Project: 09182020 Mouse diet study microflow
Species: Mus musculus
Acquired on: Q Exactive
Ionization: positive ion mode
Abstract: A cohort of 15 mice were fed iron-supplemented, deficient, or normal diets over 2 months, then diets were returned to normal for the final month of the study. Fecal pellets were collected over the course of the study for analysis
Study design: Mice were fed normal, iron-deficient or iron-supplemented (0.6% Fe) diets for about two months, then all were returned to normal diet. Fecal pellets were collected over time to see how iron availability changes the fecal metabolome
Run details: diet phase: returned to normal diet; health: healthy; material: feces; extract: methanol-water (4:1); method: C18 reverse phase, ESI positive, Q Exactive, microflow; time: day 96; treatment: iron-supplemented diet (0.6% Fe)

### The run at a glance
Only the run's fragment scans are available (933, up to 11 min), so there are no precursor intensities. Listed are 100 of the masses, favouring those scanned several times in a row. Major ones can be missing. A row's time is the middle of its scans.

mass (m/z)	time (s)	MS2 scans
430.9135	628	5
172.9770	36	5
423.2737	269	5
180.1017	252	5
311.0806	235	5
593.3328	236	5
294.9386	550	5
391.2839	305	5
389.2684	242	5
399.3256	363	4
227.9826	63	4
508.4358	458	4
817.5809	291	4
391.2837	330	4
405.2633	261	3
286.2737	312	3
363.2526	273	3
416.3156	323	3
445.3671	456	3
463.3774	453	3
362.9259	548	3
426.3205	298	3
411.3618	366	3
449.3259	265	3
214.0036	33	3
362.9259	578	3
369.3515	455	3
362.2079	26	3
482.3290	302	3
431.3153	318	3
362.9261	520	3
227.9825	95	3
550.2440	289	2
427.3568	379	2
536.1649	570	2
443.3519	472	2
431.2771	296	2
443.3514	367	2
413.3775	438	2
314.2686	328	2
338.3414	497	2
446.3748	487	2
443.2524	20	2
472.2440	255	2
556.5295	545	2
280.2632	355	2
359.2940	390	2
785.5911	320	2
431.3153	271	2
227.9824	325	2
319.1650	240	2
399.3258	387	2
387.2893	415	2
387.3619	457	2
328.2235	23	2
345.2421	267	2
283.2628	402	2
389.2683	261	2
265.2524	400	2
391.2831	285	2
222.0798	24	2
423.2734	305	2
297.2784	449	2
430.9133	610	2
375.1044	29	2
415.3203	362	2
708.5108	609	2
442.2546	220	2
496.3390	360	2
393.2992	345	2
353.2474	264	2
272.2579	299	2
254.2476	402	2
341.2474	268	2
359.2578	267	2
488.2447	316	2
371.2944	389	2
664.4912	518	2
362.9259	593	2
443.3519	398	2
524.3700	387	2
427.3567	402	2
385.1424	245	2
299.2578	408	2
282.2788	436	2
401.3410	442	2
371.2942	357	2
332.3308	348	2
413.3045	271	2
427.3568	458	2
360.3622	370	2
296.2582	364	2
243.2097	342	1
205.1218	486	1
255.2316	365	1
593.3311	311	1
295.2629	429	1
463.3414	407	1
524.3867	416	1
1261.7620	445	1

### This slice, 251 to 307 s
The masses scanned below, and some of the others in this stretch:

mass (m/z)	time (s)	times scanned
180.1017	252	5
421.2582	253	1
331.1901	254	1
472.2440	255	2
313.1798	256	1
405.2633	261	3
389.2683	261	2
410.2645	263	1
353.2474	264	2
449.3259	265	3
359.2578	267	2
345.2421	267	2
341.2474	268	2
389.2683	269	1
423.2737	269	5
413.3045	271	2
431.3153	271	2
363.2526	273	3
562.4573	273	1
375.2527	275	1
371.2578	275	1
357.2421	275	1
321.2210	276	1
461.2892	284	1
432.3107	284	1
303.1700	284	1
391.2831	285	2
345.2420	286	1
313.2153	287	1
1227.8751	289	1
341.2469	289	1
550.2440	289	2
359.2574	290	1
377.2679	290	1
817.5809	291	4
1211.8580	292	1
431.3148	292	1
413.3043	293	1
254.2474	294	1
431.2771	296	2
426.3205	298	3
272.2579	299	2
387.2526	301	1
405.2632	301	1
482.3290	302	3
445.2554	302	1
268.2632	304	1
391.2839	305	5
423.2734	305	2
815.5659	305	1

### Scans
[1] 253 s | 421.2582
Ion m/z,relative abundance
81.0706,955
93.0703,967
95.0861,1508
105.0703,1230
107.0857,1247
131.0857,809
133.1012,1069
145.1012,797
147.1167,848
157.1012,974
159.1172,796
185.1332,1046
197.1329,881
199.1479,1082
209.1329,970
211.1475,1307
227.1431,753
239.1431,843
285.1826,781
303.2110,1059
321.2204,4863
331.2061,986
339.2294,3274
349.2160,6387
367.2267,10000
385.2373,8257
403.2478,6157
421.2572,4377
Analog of 3-alpha-7-beta-12-keto (CC(CCC(=O)O)C1CCC2C3C(O)CC4CC(O)CCC4(C)C3CC(=O)C12C); mass difference +13.9793, +O -H2. Formula C24H36O6, [M+H]+. Likely change: CH2 oxidized to a carbonyl. The link is tentative.
Annotated peaks:
  81.0706 C6H9+
  93.0703 C7H9+
  95.0861 C7H11+
  105.0703 C8H9+
  107.0857 C8H11+
  131.0857 C10H11+
  133.1012 C10H13+
  145.1012 C11H13+
  147.1167 C11H15+
  157.1012 C12H13+
  159.1172 C12H15+
  185.1332 C14H17+
  197.1329 C15H17+
  199.1479 C15H19+
  209.1329 C16H17+
  211.1475 C16H19+
  227.1431 C16H19O+
  331.2061 C24H27O+
  349.2160 C24H29O2+
  367.2267 C24H31O3+
  385.2373 C24H33O4+
  403.2478 C24H35O5+
  421.2572 precursor

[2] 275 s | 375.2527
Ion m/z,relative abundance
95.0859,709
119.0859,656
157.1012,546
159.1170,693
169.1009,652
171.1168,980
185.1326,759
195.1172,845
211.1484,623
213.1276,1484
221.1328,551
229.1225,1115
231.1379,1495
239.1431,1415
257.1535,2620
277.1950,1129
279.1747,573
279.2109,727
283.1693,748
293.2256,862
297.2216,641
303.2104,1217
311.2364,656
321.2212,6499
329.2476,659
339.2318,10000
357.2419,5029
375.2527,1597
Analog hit: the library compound | CC(C=CC(=O)O)C1CCC2C3C(O)C(O)C4CC(O)CCC4(C)C3CCC12C | [M+H-H2O]+ | delta -14.0157 | -CH2. Ion formula C23H35O4+. The scaffold is a hypothesis.
Annotated peaks:
  119.0859 C9H11+
  157.1012 C12H13+
  159.1170 C12H15+
  169.1009 C13H13+
  171.1168 C13H15+
  185.1326 C14H17+
  195.1172 C15H15+
  211.1484 C16H19+
  213.1276 C15H17O+
  229.1225 C15H17O2+
  231.1379 C15H19O2+
  257.1535 C17H21O2+
  277.1950 C21H25+
  279.1747 C20H23O+
  279.2109 C21H27+
  293.2256 C22H29+
  297.2216 C21H29O+
  303.2104 C23H27+
  321.2212 C23H29O+
  339.2318 C23H31O2+
  357.2419 C23H33O3+
  375.2527 precursor

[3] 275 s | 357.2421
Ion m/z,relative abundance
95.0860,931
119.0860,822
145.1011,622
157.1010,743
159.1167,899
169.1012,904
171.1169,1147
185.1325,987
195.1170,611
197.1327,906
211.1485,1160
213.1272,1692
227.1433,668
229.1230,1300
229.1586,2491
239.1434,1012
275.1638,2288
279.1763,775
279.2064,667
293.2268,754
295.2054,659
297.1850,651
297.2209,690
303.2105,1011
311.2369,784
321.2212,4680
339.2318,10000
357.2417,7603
The ion is C23H33O3+.
Annotated peaks:
  95.0860 C7H11+
  119.0860 C9H11+
  145.1011 C11H13+
  157.1010 C12H13+
  159.1167 C12H15+
  169.1012 C13H13+
  171.1169 C13H15+
  185.1325 C14H17+
  195.1170 C15H15+
  197.1327 C15H17+
  211.1485 C16H19+
  213.1272 C15H17O+
  227.1433 C16H19O+
  229.1230 C15H17O2+
  229.1586 C16H21O+
  239.1434 C17H19O+
  275.1638 C17H23O3+
  293.2268 C22H29+
  295.2054 C21H27O+
  297.1850 C20H25O2+
  297.2209 C21H29O+
  303.2105 C23H27+
  311.2369 C22H31O+
  321.2212 C23H29O+
  339.2318 C23H31O2+
  357.2417 precursor

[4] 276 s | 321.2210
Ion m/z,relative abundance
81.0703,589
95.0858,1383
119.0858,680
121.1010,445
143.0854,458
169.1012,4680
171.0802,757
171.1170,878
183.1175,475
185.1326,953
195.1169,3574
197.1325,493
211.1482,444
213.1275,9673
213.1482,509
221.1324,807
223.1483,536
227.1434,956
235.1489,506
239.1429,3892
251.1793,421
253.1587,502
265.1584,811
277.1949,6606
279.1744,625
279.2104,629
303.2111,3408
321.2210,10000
Best ion formula, uncertain: C23H29O+.
Annotated peaks:
  81.0703 C6H9+
  95.0858 C7H11+
  119.0858 C9H11+
  143.0854 C11H11+
  169.1012 C13H13+
  171.0802 C12H11O+
  171.1170 C13H15+
  183.1175 C14H15+
  185.1326 C14H17+
  195.1169 C15H15+
  197.1325 C15H17+
  211.1482 C16H19+
  213.1275 C15H17O+
  221.1324 C17H17+
  223.1483 C17H19+
  227.1434 C16H19O+
  235.1489 C18H19+
  239.1429 C17H19O+
  251.1793 C19H23+
  253.1587 C18H21O+
  265.1584 C19H21O+
  277.1949 C21H25+
  279.1744 C20H23O+
  279.2104 C21H27+
  303.2111 C23H27+
  321.2210 precursor

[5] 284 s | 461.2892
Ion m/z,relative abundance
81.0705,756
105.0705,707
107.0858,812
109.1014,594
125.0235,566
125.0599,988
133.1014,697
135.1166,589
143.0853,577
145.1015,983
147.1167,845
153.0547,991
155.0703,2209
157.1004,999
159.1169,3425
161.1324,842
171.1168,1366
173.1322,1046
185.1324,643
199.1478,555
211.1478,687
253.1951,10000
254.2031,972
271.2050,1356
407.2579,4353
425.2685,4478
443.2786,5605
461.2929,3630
The ion is C27H41O6+.
Annotated peaks:
  81.0705 C6H9+
  105.0705 C8H9+
  107.0858 C8H11+
  109.1014 C8H13+
  125.0235 C6H5O3+
  125.0599 C7H9O2+
  133.1014 C10H13+
  135.1166 C10H15+
  143.0853 C11H11+
  145.1015 C11H13+
  147.1167 C11H15+
  153.0547 C8H9O3+
  155.0703 C8H11O3+
  157.1004 C12H13+
  159.1169 C12H15+
  161.1324 C12H17+
  171.1168 C13H15+
  173.1322 C13H17+
  185.1324 C14H17+
  199.1478 C15H19+
  211.1478 C16H19+
  253.1951 C19H25+
  271.2050 C19H27O+
  407.2579 C27H35O3+
  425.2685 C27H37O4+
  443.2786 C27H39O5+
  461.2929 precursor

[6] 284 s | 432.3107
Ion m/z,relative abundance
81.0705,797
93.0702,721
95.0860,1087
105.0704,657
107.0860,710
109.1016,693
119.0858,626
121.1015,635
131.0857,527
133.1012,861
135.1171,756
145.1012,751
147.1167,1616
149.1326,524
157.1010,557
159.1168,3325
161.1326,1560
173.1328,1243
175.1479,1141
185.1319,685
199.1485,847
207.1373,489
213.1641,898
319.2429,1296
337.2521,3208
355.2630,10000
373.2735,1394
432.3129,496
The ion is C26H42NO4+.
Annotated peaks:
  81.0705 C6H9+
  93.0702 C7H9+
  95.0860 C7H11+
  105.0704 C8H9+
  107.0860 C8H11+
  109.1016 C8H13+
  119.0858 C9H11+
  131.0857 C10H11+
  133.1012 C10H13+
  135.1171 C10H15+
  145.1012 C11H13+
  147.1167 C11H15+
  149.1326 C11H17+
  157.1010 C12H13+
  159.1168 C12H15+
  161.1326 C12H17+
  173.1328 C13H17+
  175.1479 C13H19+
  185.1319 C14H17+
  199.1485 C15H19+
  207.1373 C13H19O2+
  213.1641 C16H21+
  319.2429 C24H31+
  337.2521 C24H33O+
  355.2630 C24H35O2+
  373.2735 C24H37O3+
  432.3129 precursor

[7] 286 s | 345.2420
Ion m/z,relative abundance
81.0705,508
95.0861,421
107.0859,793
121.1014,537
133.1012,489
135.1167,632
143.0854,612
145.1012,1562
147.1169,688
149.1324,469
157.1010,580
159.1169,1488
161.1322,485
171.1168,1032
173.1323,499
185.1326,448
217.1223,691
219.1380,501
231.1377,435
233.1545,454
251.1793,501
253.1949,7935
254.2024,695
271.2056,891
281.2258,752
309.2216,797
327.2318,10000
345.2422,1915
Level 3: related to the [M+H]+ ion of androstanedione, CC12CCC3C(CCC4CC(=O)CCC43C)C1CCC2=O, with +C3H4O (+56.0262 Da). That gives C22H32O3 ([M+H]+). The link is tentative.
Annotated peaks:
  81.0705 C6H9+
  95.0861 C7H11+
  107.0859 C8H11+
  133.1012 C10H13+
  135.1167 C10H15+
  145.1012 C11H13+
  147.1169 C11H15+
  149.1324 C11H17+
  157.1010 C12H13+
  159.1169 C12H15+
  161.1322 C12H17+
  171.1168 C13H15+
  173.1323 C13H17+
  185.1326 C14H17+
  217.1223 C14H17O2+
  219.1380 C14H19O2+
  233.1545 C15H21O2+
  253.1949 C19H25+
  271.2056 C19H27O+
  309.2216 C22H29O+
  327.2318 C22H31O2+
  345.2422 precursor

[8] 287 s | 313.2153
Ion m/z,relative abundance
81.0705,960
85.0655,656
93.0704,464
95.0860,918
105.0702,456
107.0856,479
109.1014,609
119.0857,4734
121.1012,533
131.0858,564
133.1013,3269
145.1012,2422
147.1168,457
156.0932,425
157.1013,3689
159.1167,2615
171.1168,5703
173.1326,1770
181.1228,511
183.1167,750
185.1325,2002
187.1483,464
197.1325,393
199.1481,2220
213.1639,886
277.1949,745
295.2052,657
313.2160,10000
Best ion formula, uncertain: C21H29O2+.
Annotated peaks:
  81.0705 C6H9+
  85.0655 C5H9O+
  93.0704 C7H9+
  95.0860 C7H11+
  105.0702 C8H9+
  107.0856 C8H11+
  109.1014 C8H13+
  119.0857 C9H11+
  131.0858 C10H11+
  133.1013 C10H13+
  145.1012 C11H13+
  147.1168 C11H15+
  157.1013 C12H13+
  159.1167 C12H15+
  171.1168 C13H15+
  173.1326 C13H17+
  181.1228 C11H17O2+
  183.1167 C14H15+
  185.1325 C14H17+
  187.1483 C14H19+
  197.1325 C15H17+
  199.1481 C15H19+
  213.1639 C16H21+
  277.1949 C21H25+
  295.2052 C21H27O+
  313.2160 precursor

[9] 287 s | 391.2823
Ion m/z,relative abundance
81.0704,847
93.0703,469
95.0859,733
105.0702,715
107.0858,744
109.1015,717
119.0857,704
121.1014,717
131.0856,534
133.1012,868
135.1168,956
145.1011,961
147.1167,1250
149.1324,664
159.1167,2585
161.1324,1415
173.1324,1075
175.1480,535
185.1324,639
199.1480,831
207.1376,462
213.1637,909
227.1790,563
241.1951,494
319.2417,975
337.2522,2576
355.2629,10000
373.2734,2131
Ion C24H39O4+, likely [M+H]+ of C24H38O4; structure open.
Chance of each structure for C24H38O4 [M+H]+:
  CC(CCC(=O)O)C1CCC2C3CC(=O)C4CC(O)CCC4(C)C3CCC12C: 0.09
  3beta,7beta-Dihydroxychol-5-en-24-oic Acid, CC(CCC(=O)O)C1CCC2C3C(O)C=C4CC(O)CCC4(C)C3CCC12C: 0.05
  not listed: 0.86
Annotated peaks:
  81.0704 C6H9+
  93.0703 C7H9+
  95.0859 C7H11+
  105.0702 C8H9+
  107.0858 C8H11+
  109.1015 C8H13+
  119.0857 C9H11+
  131.0856 C10H11+
  133.1012 C10H13+
  135.1168 C10H15+
  145.1011 C11H13+
  147.1167 C11H15+
  149.1324 C11H17+
  159.1167 C12H15+
  161.1324 C12H17+
  173.1324 C13H17+
  175.1480 C13H19+
  185.1324 C14H17+
  199.1480 C15H19+
  207.1376 C13H19O2+
  213.1637 C16H21+
  227.1790 C17H23+
  241.1951 C18H25+
  319.2417 C24H31+
  337.2522 C24H33O+
  355.2629 C24H35O2+
  373.2734 C24H37O3+

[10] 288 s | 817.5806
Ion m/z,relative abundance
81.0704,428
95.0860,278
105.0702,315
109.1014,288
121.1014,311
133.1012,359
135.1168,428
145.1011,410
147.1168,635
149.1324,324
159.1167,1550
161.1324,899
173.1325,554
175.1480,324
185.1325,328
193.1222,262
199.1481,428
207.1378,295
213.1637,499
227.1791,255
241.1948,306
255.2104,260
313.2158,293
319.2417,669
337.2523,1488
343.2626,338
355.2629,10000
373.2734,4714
The ion is C48H81O10+.
Annotated peaks:
  81.0704 C6H9+
  135.1168 C10H15+
  145.1011 C11H13+
  147.1168 C11H15+
  159.1167 C12H15+
  161.1324 C12H17+
  173.1325 C13H17+
  199.1481 C15H19+
  213.1637 C16H21+
  319.2417 C24H31+
  337.2523 C24H33O+
  355.2629 C24H35O2+
  373.2734 C24H37O3+

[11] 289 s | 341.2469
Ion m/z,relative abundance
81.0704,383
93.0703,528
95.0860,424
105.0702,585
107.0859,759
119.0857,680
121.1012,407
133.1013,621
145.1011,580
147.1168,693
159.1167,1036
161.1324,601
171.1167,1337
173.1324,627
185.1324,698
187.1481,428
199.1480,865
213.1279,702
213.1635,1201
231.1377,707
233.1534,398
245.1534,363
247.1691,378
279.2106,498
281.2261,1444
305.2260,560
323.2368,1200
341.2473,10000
The ion is C23H33O2+.
Annotated peaks:
  81.0704 C6H9+
  93.0703 C7H9+
  95.0860 C7H11+
  105.0702 C8H9+
  107.0859 C8H11+
  119.0857 C9H11+
  133.1013 C10H13+
  145.1011 C11H13+
  147.1168 C11H15+
  159.1167 C12H15+
  161.1324 C12H17+
  171.1167 C13H15+
  173.1324 C13H17+
  185.1324 C14H17+
  187.1481 C14H19+
  199.1480 C15H19+
  213.1279 C15H17O+
  213.1635 C16H21+
  231.1377 C15H19O2+
  233.1534 C15H21O2+
  245.1534 C16H21O2+
  247.1691 C16H23O2+
  279.2106 C21H27+
  281.2261 C21H29+
  305.2260 C23H29+
  323.2368 C23H31O+
  341.2473 precursor

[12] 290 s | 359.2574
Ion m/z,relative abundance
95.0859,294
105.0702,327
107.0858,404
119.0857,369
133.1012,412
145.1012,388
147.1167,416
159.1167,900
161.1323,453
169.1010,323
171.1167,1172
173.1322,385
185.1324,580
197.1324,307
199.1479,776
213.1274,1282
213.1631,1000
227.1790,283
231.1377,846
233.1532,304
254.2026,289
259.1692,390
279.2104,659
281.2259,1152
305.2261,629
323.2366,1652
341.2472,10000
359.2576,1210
The ion is C23H35O3+.
Annotated peaks:
  107.0858 C8H11+
  133.1012 C10H13+
  147.1167 C11H15+
  159.1167 C12H15+
  161.1323 C12H17+
  171.1167 C13H15+
  185.1324 C14H17+
  199.1479 C15H19+
  213.1274 C15H17O+
  213.1631 C16H21+
  231.1377 C15H19O2+
  279.2104 C21H27+
  281.2259 C21H29+
  305.2261 C23H29+
  323.2366 C23H31O+
  341.2472 C23H33O2+
  359.2576 precursor

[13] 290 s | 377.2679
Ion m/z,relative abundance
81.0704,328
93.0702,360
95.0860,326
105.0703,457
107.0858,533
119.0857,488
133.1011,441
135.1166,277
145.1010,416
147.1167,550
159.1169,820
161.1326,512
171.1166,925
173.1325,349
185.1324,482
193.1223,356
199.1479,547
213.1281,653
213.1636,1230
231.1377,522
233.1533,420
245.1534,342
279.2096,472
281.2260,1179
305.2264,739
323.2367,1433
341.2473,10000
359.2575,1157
Level 2: C23H38O5 | [M+H-H2O]+ | CC(CC(=O)O)C1CCC2C3C(O)CC4CC(O)CCC4(C)C3CC(O)C12C.
Annotated peaks:
  105.0703 C8H9+
  107.0858 C8H11+
  119.0857 C9H11+
  133.1011 C10H13+
  145.1010 C11H13+
  147.1167 C11H15+
  159.1169 C12H15+
  161.1326 C12H17+
  171.1166 C13H15+
  173.1325 C13H17+
  185.1324 C14H17+
  193.1223 C12H17O2+
  199.1479 C15H19+
  213.1636 C16H21+
  231.1377 C15H19O2+
  233.1533 C15H21O2+
  245.1534 C16H21O2+
  281.2260 C21H29+
  305.2264 C23H29+
  323.2367 C23H31O+
  341.2473 C23H33O2+
  359.2575 C23H35O3+

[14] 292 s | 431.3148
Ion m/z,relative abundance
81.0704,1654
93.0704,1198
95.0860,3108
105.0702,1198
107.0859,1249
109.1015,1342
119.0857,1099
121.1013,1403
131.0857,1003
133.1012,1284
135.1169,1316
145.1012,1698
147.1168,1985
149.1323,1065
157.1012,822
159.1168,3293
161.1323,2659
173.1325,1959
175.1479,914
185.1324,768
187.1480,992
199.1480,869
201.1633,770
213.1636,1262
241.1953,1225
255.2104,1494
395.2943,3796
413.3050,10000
The ion is C27H43O4+.
Annotated peaks:
  81.0704 C6H9+
  93.0704 C7H9+
  95.0860 C7H11+
  105.0702 C8H9+
  107.0859 C8H11+
  109.1015 C8H13+
  119.0857 C9H11+
  131.0857 C10H11+
  133.1012 C10H13+
  135.1169 C10H15+
  145.1012 C11H13+
  147.1168 C11H15+
  149.1323 C11H17+
  157.1012 C12H13+
  159.1168 C12H15+
  161.1323 C12H17+
  173.1325 C13H17+
  175.1479 C13H19+
  185.1324 C14H17+
  187.1480 C14H19+
  199.1480 C15H19+
  201.1633 C15H21+
  213.1636 C16H21+
  241.1953 C18H25+
  255.2104 C19H27+
  395.2943 C27H39O2+
  413.3050 C27H41O3+

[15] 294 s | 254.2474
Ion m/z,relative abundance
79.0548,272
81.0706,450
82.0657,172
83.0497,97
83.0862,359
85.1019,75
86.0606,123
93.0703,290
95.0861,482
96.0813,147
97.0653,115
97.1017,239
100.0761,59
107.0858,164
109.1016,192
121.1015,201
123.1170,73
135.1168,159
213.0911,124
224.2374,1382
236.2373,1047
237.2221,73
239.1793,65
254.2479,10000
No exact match. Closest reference: SPB 17:1;O2 ([M+H-H2O]+ 268.2635), shifted by -14.0157 (-CH2). That gives C16H32NO+. Treat the relationship as a lead only.
Annotated peaks:
  79.0548 C6H7+
  81.0706 C6H9+
  83.0862 C6H11+
  93.0703 C7H9+
  95.0861 C7H11+
  97.1017 C7H13+
  107.0858 C8H11+
  109.1016 C8H13+
  135.1168 C10H15+
  224.2374 C15H30N+
  236.2373 C16H30N+
  237.2221 C16H29O+
  254.2479 precursor

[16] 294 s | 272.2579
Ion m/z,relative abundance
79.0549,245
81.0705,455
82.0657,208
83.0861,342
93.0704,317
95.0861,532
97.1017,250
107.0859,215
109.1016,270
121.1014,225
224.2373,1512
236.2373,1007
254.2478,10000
Ion C16H34NO2+, likely [M+H]+ of C16H33NO2; structure open.
Annotated peaks:
  81.0705 C6H9+
  95.0861 C7H11+
  224.2373 C15H30N+
  236.2373 C16H30N+
  254.2478 C16H32NO+

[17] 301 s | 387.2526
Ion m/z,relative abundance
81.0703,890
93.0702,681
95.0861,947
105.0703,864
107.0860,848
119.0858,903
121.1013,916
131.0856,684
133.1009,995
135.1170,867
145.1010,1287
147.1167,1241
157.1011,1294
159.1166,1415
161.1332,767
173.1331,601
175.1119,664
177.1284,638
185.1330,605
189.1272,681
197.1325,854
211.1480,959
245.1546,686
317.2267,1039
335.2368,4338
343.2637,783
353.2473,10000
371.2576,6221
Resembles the [M+H]+ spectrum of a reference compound (CC(CCC(=O)O)C1CCC2C3C(=O)CC4CC(=O)CCC4(C)C3CCC12C, m/z 389.2686); the precursor differs by -H2. Formula C24H34O4, [M+H]+. Likely change: two fewer hydrogens (one more ring or double bond). Treat the relationship as a lead only.
Annotated peaks:
  81.0703 C6H9+
  93.0702 C7H9+
  95.0861 C7H11+
  105.0703 C8H9+
  107.0860 C8H11+
  119.0858 C9H11+
  131.0856 C10H11+
  133.1009 C10H13+
  135.1170 C10H15+
  145.1010 C11H13+
  147.1167 C11H15+
  157.1011 C12H13+
  159.1166 C12H15+
  173.1331 C13H17+
  175.1119 C12H15O+
  177.1284 C12H17O+
  185.1330 C14H17+
  189.1272 C13H17O+
  197.1325 C15H17+
  211.1480 C16H19+

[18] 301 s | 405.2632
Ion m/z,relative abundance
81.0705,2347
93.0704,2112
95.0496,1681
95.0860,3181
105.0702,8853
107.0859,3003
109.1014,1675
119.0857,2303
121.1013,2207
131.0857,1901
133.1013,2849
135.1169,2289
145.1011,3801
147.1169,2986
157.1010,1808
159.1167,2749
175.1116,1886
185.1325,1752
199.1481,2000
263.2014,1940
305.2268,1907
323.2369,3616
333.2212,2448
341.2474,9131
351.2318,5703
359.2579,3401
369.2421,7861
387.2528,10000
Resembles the [M+H]+ spectrum of 12-Ketolithocholic acid (CC(CCC(=O)O)C1CCC2C3CCC4CC(O)CCC4(C)C3CC(=O)C12C, m/z 391.2843); the precursor differs by +O -H2. So [M+H]+ of C24H36O5. The scaffold is a hypothesis.
Annotated peaks:
  81.0705 C6H9+
  93.0704 C7H9+
  95.0496 C6H7O+
  95.0860 C7H11+
  105.0702 C8H9+
  107.0859 C8H11+
  109.1014 C8H13+
  119.0857 C9H11+
  131.0857 C10H11+
  133.1013 C10H13+
  135.1169 C10H15+
  145.1011 C11H13+
  147.1169 C11H15+
  157.1010 C12H13+
  159.1167 C12H15+
  175.1116 C12H15O+
  185.1325 C14H17+
  199.1481 C15H19+
  323.2369 C23H31O+
  333.2212 C24H29O+
  341.2474 C23H33O2+
  351.2318 C24H31O2+
  369.2421 C24H33O3+
  387.2528 C24H35O4+

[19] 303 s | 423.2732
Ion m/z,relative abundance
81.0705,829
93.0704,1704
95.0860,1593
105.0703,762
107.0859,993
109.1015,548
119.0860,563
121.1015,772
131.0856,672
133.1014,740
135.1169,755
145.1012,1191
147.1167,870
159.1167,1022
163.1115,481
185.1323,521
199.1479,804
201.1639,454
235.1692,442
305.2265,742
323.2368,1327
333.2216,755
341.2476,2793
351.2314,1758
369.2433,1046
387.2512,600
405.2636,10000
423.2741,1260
Ion C24H39O6+, likely [M+H]+ of C24H38O6; structure open.
Annotated peaks:
  81.0705 C6H9+
  93.0704 C7H9+
  95.0860 C7H11+
  105.0703 C8H9+
  107.0859 C8H11+
  109.1015 C8H13+
  119.0860 C9H11+
  131.0856 C10H11+
  133.1014 C10H13+
  135.1169 C10H15+
  145.1012 C11H13+
  147.1167 C11H15+
  159.1167 C12H15+
  163.1115 C11H15O+
  185.1323 C14H17+
  199.1479 C15H19+
  201.1639 C15H21+
  235.1692 C15H23O2+
  305.2265 C23H29+
  323.2368 C23H31O+
  333.2216 C24H29O+
  341.2476 C23H33O2+
  351.2314 C24H31O2+
  369.2433 C24H33O3+
  405.2636 C24H37O5+
  423.2741 precursor

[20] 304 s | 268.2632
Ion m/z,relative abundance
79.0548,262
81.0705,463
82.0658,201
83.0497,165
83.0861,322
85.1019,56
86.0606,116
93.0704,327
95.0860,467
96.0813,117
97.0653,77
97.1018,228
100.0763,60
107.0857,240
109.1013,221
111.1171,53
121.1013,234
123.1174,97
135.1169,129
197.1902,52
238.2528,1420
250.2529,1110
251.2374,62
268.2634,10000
The ion is C17H34NO+.
Annotated peaks:
  79.0548 C6H7+
  81.0705 C6H9+
  82.0658 C5H8N+
  83.0497 C5H7O+
  83.0861 C6H11+
  86.0606 C4H8NO+
  93.0704 C7H9+
  95.0860 C7H11+
  96.0813 C6H10N+
  97.0653 C6H9O+
  97.1018 C7H13+
  100.0763 C5H10NO+
  107.0857 C8H11+
  109.1013 C8H13+
  123.1174 C9H15+
  135.1169 C10H15+
  238.2528 C16H32N+
  250.2529 C17H32N+
  251.2374 C17H31O+
  268.2634 precursor

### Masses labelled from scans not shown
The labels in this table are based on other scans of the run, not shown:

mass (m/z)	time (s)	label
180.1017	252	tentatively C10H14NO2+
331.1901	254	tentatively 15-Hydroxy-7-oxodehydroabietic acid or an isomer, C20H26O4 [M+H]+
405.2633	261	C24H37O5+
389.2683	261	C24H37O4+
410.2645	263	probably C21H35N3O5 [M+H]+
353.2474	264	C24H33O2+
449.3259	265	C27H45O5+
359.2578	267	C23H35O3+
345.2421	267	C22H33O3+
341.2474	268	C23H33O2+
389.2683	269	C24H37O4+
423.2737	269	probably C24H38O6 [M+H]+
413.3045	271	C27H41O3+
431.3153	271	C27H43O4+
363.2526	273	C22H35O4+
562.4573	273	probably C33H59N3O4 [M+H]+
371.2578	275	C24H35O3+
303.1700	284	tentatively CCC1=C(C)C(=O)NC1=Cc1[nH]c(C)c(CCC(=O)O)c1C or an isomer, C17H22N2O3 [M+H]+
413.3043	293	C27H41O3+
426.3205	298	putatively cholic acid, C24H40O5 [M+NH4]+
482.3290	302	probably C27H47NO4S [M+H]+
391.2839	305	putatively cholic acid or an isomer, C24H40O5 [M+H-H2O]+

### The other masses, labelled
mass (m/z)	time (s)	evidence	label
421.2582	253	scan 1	probably C24H36O6 [M+H]+
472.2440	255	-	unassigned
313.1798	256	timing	probably [M+H-H2O]+ of the molecule that gives 331.1901 (tentatively 15-Hydroxy-7-oxodehydroabietic acid or an isomer)
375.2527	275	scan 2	C23H35O4+
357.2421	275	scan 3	C23H33O3+
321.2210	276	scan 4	tentatively C23H29O+
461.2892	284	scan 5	C27H41O6+
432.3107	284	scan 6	C26H42NO4+
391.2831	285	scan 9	probably C24H38O4 [M+H]+
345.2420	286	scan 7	probably C22H32O3 [M+H]+
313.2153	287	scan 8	tentatively C21H29O2+
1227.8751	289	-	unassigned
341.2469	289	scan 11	C23H33O2+
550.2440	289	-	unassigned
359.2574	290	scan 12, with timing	probably [M+H-2H2O]+ of the molecule that gives 377.2679 (C23H38O5)
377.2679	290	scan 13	putatively CC(CC(=O)O)C1CCC2C3C(O)CC4CC(O)CCC4(C)C3CC(O)C12C, C23H38O5 [M+H-H2O]+
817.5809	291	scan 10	C48H81O10+
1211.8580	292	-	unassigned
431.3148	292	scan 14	C27H43O4+
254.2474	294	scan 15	C16H32NO+
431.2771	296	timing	probably [M+Na]+ of the molecule that gives 426.3205 (putatively cholic acid)
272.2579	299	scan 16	probably C16H33NO2 [M+H]+
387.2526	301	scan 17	probably C24H34O4 [M+H]+
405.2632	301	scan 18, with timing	probably [M+H-H2O]+ of the molecule that gives 423.2734 (C24H38O6)
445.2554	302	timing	probably [M+Na]+ of the molecule that gives 423.2734 (C24H38O6)
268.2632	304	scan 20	C17H34NO+
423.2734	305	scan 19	probably C24H38O6 [M+H]+
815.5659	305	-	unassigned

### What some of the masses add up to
- At 254 s, 2 masses probably come from one molecule, tentatively 15-Hydroxy-7-oxodehydroabietic acid or an isomer (C20H26O4): 331.1901 [M+H]+ and 313.1798 [M+H-H2O]+.
- At 290 s, 2 masses probably come from one molecule, putatively CC(CC(=O)O)C1CCC2C3C(O)CC4CC(O)CCC4(C)C3CC(O)C12C (C23H38O5): 377.2679 [M+H-H2O]+ and 359.2574 [M+H-2H2O]+.
- At 298 s, 2 masses probably come from one molecule, putatively cholic acid (C24H40O5): 426.3205 [M+NH4]+ and 431.2771 [M+Na]+.
- At 305 s, 3 masses probably come from one molecule, C24H38O6: 423.2734 [M+H]+, 445.2554 [M+Na]+ and 405.2632 [M+H-H2O]+.